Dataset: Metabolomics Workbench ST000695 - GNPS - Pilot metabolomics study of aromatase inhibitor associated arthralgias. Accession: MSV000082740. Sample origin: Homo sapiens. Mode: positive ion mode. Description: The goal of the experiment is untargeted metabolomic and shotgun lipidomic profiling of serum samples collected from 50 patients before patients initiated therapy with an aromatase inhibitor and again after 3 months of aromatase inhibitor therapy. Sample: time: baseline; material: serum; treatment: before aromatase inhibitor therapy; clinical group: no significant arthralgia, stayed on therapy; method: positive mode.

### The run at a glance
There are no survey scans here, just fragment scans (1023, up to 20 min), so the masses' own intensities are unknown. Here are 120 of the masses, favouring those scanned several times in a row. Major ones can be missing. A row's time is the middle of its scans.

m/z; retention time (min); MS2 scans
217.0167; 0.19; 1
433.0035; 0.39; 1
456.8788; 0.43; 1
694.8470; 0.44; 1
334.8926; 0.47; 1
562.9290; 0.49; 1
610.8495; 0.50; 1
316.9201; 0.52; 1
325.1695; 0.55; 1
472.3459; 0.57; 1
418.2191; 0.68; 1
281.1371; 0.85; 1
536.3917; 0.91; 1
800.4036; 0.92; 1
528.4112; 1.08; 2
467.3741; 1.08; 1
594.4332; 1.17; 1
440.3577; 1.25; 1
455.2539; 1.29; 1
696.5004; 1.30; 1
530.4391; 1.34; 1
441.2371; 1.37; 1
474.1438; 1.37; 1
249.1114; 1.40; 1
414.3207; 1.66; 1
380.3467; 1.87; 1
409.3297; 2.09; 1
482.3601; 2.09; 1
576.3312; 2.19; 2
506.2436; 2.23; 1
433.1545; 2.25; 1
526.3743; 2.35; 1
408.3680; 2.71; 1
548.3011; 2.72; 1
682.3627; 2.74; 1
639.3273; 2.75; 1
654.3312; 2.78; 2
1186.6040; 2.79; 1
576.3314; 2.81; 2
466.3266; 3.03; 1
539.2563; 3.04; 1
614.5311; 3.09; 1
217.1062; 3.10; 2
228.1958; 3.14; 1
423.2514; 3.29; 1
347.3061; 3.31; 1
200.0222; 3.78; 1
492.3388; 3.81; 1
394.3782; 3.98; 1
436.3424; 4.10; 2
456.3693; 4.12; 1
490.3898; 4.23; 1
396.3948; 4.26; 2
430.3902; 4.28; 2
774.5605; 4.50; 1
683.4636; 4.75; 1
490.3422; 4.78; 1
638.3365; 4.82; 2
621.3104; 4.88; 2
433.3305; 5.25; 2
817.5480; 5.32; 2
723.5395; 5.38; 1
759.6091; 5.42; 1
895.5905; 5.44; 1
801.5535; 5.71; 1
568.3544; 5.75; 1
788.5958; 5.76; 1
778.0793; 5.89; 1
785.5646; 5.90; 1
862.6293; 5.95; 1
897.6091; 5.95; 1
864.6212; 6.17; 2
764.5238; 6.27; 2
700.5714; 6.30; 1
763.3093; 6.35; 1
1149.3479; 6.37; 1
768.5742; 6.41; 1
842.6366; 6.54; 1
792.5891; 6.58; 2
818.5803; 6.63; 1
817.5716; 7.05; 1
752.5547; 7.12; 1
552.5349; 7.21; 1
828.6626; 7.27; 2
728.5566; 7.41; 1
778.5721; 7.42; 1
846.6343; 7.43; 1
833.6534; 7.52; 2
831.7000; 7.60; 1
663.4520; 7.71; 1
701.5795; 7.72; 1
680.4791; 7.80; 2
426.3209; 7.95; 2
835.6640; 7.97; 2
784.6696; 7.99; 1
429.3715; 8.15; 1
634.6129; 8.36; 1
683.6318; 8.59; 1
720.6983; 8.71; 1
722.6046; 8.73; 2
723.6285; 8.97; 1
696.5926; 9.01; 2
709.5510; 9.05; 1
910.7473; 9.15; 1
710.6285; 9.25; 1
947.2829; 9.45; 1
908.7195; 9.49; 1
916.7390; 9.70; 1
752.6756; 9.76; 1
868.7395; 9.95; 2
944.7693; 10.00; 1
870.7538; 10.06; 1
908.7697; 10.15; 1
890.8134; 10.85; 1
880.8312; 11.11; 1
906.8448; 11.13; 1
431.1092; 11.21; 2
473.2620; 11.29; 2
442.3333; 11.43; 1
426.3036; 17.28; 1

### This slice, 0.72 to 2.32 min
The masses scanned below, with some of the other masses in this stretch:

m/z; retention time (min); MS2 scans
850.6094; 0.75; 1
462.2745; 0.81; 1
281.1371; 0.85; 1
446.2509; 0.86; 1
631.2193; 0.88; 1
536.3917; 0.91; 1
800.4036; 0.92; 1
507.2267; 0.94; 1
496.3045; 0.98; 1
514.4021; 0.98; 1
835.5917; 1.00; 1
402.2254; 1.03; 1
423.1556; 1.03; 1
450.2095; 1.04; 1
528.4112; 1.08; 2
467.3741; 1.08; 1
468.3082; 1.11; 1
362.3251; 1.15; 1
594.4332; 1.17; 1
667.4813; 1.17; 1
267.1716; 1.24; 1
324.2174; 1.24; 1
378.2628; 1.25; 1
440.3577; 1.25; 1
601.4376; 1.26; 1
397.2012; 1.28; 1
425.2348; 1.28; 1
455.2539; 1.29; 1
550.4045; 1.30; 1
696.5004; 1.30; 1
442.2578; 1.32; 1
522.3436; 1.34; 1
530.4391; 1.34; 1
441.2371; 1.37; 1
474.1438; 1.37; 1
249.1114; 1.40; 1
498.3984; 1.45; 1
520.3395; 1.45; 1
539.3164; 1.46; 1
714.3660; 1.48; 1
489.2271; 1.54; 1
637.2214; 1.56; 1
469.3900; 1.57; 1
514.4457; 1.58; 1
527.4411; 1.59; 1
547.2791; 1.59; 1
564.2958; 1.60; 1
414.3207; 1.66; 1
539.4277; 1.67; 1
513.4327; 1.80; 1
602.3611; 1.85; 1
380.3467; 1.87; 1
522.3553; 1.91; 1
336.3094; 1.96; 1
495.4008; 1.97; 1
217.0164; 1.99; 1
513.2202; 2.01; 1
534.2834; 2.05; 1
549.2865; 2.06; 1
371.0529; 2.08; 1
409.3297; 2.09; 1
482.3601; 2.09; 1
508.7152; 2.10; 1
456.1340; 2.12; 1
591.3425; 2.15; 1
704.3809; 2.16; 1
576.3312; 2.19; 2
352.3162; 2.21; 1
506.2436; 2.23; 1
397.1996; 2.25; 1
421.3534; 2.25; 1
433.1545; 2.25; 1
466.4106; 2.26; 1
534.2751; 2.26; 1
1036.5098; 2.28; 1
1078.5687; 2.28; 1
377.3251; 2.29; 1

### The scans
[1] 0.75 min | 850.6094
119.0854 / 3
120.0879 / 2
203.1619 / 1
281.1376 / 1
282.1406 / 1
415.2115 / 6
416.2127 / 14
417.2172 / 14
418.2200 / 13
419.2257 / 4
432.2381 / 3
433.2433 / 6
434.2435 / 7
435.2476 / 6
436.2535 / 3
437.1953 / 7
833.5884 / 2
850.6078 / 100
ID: Neutral losses: NH3 to 833.5884. Fragments with one fitting formula: 119.0854 C9H11+. No confident formula. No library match.

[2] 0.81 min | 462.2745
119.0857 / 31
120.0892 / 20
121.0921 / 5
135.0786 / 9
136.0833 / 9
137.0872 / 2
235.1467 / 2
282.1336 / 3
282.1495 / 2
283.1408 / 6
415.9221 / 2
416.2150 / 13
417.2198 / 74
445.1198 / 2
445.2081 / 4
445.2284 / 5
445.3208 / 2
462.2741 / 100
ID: Neutral losses: C2H7N to 417.2198. Fragments with one fitting formula: 119.0857 C9H11+. No confident formula. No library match.

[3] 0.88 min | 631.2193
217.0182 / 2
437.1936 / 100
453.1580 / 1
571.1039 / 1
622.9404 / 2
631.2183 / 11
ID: Formula candidates: C23H39N2O18+ 0.11; C28H39O16+ 0.08. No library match.

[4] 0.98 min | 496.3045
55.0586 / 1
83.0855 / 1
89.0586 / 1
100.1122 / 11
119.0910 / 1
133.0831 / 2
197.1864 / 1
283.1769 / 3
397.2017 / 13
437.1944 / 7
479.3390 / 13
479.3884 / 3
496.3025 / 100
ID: Fragments with one fitting formula: 100.1122 C6H14N+, 89.0586 C4H9O2+. No confident formula. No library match.

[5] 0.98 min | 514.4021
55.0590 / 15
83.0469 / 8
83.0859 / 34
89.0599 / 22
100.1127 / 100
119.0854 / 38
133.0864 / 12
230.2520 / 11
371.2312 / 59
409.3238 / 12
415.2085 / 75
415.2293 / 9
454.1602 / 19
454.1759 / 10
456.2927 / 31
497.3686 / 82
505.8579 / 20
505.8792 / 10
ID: Fragments with one fitting formula: 119.0854 C9H11+, 100.1127 C6H14N+, 89.0599 C4H9O2+, 83.0859 C6H11+. Possible markers: 89.0599 (polyethylene glycol unit). No confident formula. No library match.

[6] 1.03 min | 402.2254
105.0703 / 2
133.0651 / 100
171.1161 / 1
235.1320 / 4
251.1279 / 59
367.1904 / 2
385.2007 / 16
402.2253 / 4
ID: Best ion formula, uncertain: C23H32NO5+. Confidence 0.67.
Peak assignments:
m/z 402.2253 precursor
m/z 385.2007 C23H29O5+ (loss of NH3)
m/z 251.1279 C14H19O4+ (loss of C9H13NO)
m/z 235.1320 C14H19O3+ (loss of C9H13NO2)
m/z 133.0651 C9H9O+

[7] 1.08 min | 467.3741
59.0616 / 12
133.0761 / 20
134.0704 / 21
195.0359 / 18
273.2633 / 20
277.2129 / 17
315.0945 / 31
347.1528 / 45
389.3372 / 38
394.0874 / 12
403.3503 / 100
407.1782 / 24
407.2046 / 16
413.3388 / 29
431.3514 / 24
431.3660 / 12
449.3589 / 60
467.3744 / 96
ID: Fragments with one fitting formula: 133.0761 C8H9N2+, 59.0616 C2H7N2+. No confident formula. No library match.

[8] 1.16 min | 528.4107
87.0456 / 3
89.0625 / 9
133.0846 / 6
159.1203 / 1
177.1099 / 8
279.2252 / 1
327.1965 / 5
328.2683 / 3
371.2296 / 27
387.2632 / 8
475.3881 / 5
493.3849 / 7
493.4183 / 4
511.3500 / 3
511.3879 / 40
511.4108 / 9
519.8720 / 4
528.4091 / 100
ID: [M+NH4]+ of C26H54O9; a weak lead is CCCCCCCCCCOCCOCCOCCOCCOCCOCCOCCOCCO or something close to it. Confidence 0.57.
Peak assignments:
m/z 528.4091 precursor
m/z 511.3879 C26H55O9+ (loss of NH3)
m/z 371.2296 C16H35O9+ (loss of C10H23N)

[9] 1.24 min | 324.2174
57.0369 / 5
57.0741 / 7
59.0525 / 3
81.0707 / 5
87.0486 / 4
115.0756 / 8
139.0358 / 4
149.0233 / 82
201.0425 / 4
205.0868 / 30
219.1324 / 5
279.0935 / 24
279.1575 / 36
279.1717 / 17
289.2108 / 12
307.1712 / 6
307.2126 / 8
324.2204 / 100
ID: Fragments with one fitting formula: 81.0707 C6H9+. Formula candidates: C18H30NO4+ 0.39. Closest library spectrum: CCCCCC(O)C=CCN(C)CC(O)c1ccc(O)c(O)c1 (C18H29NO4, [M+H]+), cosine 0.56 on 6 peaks; too weak to name it.

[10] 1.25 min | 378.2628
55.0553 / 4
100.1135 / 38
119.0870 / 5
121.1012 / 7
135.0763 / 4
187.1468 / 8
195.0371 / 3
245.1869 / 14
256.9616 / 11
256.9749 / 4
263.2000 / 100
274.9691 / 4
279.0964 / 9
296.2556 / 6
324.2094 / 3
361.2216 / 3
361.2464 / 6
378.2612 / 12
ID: Best ion formula, uncertain: C22H36NO4+. Confidence 0.68.
Peak assignments:
m/z 378.2612 precursor
m/z 263.2000 C17H27O2+ (loss of C5H9NO2)
m/z 121.1012 C9H13+
m/z 119.0870 C9H11+
m/z 100.1135 C6H14N+
m/z 55.0553 C4H7+

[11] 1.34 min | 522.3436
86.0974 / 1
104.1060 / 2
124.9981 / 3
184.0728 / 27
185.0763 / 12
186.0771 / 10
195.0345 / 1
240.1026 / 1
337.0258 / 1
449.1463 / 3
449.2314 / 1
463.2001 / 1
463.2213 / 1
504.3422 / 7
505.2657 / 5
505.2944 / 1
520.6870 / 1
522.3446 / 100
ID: A weak lead: LPC 18:2, C26H50NO7P, [M+H]+. The selected precursor is its M+2 isotope peak. Confidence 0.52.

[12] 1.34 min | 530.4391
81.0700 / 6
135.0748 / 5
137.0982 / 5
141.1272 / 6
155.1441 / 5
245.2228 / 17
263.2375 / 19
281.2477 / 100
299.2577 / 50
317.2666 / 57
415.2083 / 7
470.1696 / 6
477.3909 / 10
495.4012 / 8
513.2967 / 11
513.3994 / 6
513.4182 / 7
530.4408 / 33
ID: C30H60NO6+; most likely C30H56O6 as [M+NH4]+. No structure assigned. Confidence 0.83.
Peak assignments:
m/z 530.4408 precursor
m/z 513.4182 C30H57O6+ (loss of NH3)
m/z 299.2577 C18H35O3+
m/z 281.2477 C18H33O2+
m/z 263.2375 C18H31O+
m/z 155.1441 C10H19O+
m/z 141.1272 C9H17O+
m/z 81.0700 C6H9+

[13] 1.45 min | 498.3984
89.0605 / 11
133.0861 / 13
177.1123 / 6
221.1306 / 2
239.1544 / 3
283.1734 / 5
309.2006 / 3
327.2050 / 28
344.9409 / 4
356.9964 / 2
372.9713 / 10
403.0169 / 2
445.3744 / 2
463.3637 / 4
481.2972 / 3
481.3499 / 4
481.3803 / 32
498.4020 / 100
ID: Composition C25H56NO8+; not identified further. This scan alone may not settle the call.

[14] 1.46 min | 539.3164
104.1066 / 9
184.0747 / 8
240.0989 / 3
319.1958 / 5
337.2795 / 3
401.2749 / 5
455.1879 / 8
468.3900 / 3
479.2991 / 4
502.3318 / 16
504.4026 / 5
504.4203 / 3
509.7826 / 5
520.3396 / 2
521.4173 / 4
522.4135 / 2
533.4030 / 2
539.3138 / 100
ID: Neutral losses: C2H4O2 to 479.2991. Fragments with one fitting formula: 104.1066 C5H14NO+. Possible markers: 104.1066 (choline). No confident formula. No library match.

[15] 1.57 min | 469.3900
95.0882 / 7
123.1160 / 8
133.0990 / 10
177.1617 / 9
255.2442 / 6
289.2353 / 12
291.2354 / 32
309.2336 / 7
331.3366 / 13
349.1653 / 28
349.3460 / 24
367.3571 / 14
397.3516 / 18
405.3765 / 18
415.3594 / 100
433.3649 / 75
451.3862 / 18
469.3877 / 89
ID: Neutral losses: 3 H2O to 415.3594, CH2O2 + H2O to 405.3765. No confident formula. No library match.

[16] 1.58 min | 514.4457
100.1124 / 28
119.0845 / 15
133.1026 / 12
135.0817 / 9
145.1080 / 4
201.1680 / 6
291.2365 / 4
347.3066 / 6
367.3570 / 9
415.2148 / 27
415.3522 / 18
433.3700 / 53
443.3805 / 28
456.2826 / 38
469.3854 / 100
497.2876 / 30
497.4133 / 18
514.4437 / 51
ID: Fragments with one fitting formula: 135.0817 C9H11O+, 133.1026 C10H13+, 100.1124 C6H14N+. No confident formula. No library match.

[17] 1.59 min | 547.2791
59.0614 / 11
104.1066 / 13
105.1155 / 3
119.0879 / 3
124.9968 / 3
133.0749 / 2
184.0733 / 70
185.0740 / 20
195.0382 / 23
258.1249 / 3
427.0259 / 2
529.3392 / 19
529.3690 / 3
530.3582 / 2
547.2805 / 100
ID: Fragments with one fitting formula: 104.1066 C5H14NO+, 59.0614 C2H7N2+. Possible markers: 104.1066 (choline). No confident formula. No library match.

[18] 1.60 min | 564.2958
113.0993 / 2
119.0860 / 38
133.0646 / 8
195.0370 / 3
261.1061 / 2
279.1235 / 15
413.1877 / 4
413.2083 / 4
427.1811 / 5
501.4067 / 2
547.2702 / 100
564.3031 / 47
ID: Best ion formula, uncertain: C33H42NO7+. Confidence 0.57.
Peak assignments:
m/z 564.3031 precursor
m/z 547.2702 C33H39O7+ (loss of NH3)
m/z 279.1235 C15H19O5+
m/z 133.0646 C9H9O+
m/z 119.0860 C9H11+

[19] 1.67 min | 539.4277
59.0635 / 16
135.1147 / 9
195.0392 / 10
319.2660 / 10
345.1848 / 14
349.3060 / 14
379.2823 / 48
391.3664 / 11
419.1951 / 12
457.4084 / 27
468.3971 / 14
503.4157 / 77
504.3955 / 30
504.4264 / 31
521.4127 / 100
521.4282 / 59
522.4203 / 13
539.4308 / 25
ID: Best ion formula, uncertain: C32H59O6+. This scan alone may not settle the call.

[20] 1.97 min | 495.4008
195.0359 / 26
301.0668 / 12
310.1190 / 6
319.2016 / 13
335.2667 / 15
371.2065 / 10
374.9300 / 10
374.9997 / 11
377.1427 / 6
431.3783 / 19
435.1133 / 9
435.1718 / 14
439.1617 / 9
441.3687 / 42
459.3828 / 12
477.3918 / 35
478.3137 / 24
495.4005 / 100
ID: Neutral losses: H2O to 477.3918, 2 H2O to 459.3828, 3 H2O to 441.3687. No confident formula. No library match.

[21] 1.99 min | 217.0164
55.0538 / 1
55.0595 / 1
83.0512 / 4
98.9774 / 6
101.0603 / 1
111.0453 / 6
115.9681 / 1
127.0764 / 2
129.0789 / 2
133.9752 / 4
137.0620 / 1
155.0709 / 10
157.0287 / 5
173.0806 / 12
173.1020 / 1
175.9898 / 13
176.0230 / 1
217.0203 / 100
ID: Fragments with one fitting formula: 111.0453 C6H7O2+, 55.0538 C4H7+. No confident formula. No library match.

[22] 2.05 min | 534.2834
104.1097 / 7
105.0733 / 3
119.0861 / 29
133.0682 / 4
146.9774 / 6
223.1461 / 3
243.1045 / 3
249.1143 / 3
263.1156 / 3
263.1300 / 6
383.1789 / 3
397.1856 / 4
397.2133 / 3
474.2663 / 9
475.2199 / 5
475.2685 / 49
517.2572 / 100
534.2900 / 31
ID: Neutral losses: NH3 to 517.2572. Fragments with one fitting formula: 119.0861 C9H11+. Formula candidates: C28H44N3O3S2+ 0.09. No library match.

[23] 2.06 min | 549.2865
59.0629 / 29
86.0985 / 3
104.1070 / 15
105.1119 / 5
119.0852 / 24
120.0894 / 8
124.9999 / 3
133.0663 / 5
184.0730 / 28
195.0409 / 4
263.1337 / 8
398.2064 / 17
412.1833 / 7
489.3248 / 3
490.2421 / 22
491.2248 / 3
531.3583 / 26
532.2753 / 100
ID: Fragments with one fitting formula: 119.0852 C9H11+, 104.1070 C5H14NO+. Possible markers: 104.1070 (choline). No confident formula. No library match.

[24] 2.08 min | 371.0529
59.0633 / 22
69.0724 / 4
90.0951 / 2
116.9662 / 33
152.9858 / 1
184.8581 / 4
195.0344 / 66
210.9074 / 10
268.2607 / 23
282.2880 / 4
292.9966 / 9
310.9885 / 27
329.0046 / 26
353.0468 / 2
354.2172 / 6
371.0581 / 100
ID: Reads as metal adduct ion. This scan alone may not settle the call. Confidence 0.74.

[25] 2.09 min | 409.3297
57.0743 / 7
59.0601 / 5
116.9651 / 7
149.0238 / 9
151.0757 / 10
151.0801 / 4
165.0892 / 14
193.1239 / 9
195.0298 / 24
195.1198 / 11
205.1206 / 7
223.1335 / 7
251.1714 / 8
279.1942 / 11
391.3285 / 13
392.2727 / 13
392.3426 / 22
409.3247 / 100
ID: Fragments with one fitting formula: 59.0601 C2H7N2+. No confident formula. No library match.

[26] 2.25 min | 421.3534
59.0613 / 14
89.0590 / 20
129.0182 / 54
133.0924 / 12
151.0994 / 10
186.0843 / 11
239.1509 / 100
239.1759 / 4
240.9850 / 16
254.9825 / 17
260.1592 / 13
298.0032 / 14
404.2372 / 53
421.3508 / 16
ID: Best ion formula, uncertain: C23H49O6+. This scan alone may not settle the call.

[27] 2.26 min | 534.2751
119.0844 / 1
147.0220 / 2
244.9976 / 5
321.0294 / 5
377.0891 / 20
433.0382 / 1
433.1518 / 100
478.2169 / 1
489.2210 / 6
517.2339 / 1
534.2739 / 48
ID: Formula candidates: C25H46NO7P2+ 0.12. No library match.

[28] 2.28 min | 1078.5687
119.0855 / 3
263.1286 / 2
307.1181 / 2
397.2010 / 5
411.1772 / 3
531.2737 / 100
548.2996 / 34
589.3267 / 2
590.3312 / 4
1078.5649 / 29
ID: Best ion formula, uncertain: C66H80NO12+. This ion alone may not settle the call. Some main peaks are unassigned, so the spectrum may be mixed.

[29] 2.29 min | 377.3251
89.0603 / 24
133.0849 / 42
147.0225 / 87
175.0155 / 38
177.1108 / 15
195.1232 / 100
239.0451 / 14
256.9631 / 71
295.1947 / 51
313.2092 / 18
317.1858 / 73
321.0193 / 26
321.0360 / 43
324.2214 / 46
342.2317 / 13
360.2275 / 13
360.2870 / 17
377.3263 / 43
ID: C21H45O5+; most likely C21H44O5 as [M+H]+. No structure assigned.

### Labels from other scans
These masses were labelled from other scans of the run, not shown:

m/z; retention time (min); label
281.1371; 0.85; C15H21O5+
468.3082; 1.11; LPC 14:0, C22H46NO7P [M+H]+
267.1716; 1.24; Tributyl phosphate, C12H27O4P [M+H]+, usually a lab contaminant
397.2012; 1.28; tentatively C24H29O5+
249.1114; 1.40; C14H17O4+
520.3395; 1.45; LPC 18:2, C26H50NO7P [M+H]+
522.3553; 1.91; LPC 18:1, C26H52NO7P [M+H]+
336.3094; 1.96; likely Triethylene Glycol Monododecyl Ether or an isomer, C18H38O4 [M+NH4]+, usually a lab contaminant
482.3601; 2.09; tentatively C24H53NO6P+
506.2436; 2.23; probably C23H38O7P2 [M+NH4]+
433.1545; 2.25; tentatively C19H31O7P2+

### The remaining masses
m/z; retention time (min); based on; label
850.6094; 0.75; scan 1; unknown
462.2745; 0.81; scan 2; unknown
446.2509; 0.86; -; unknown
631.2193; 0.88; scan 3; unknown
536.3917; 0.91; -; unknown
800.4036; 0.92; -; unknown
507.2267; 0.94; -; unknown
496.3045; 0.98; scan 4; unknown
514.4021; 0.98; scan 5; unknown
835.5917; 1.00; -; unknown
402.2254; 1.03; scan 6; tentatively C23H32NO5+
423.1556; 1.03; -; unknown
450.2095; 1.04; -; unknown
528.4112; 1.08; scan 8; tentatively CCCCCCCCCCOCCOCCOCCOCCOCCOCCOCCOCCO or an isomer, C26H54O9 [M+NH4]+, usually a lab contaminant
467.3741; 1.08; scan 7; unknown
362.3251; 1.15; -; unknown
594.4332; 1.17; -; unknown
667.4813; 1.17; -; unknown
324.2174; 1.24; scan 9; unknown
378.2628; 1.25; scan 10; tentatively C22H36NO4+
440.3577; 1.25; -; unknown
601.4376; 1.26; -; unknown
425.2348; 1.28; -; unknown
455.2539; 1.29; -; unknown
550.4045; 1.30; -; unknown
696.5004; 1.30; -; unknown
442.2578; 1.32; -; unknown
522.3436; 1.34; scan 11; perhaps an isotope peak of C26H51NO7P+
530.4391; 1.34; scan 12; probably C30H56O6 [M+NH4]+
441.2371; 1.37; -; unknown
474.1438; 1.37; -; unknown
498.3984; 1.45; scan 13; probably C25H56NO8+
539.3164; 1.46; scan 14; unknown
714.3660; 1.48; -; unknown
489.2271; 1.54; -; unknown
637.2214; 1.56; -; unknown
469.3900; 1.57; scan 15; unknown
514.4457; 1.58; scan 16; unknown
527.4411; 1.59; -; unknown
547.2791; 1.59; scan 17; unknown
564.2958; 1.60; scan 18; tentatively C33H42NO7+
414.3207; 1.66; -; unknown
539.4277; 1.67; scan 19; tentatively C32H59O6+
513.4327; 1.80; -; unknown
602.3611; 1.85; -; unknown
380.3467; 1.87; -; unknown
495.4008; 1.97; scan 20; unknown
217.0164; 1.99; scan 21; unknown
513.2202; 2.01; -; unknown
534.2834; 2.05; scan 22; unknown
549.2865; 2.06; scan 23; unknown
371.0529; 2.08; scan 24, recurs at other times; probably a metal adduct ion (perhaps background, or a peak's tail)
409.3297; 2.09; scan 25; unknown
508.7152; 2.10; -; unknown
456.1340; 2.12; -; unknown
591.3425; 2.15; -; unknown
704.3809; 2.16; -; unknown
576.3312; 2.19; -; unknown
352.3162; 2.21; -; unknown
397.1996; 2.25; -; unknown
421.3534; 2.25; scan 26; tentatively C23H49O6+
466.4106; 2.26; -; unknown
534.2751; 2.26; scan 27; unknown
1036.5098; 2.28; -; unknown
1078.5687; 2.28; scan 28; tentatively C66H80NO12+ (the spectrum may be mixed)
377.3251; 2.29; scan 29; probably C21H44O5 [M+H]+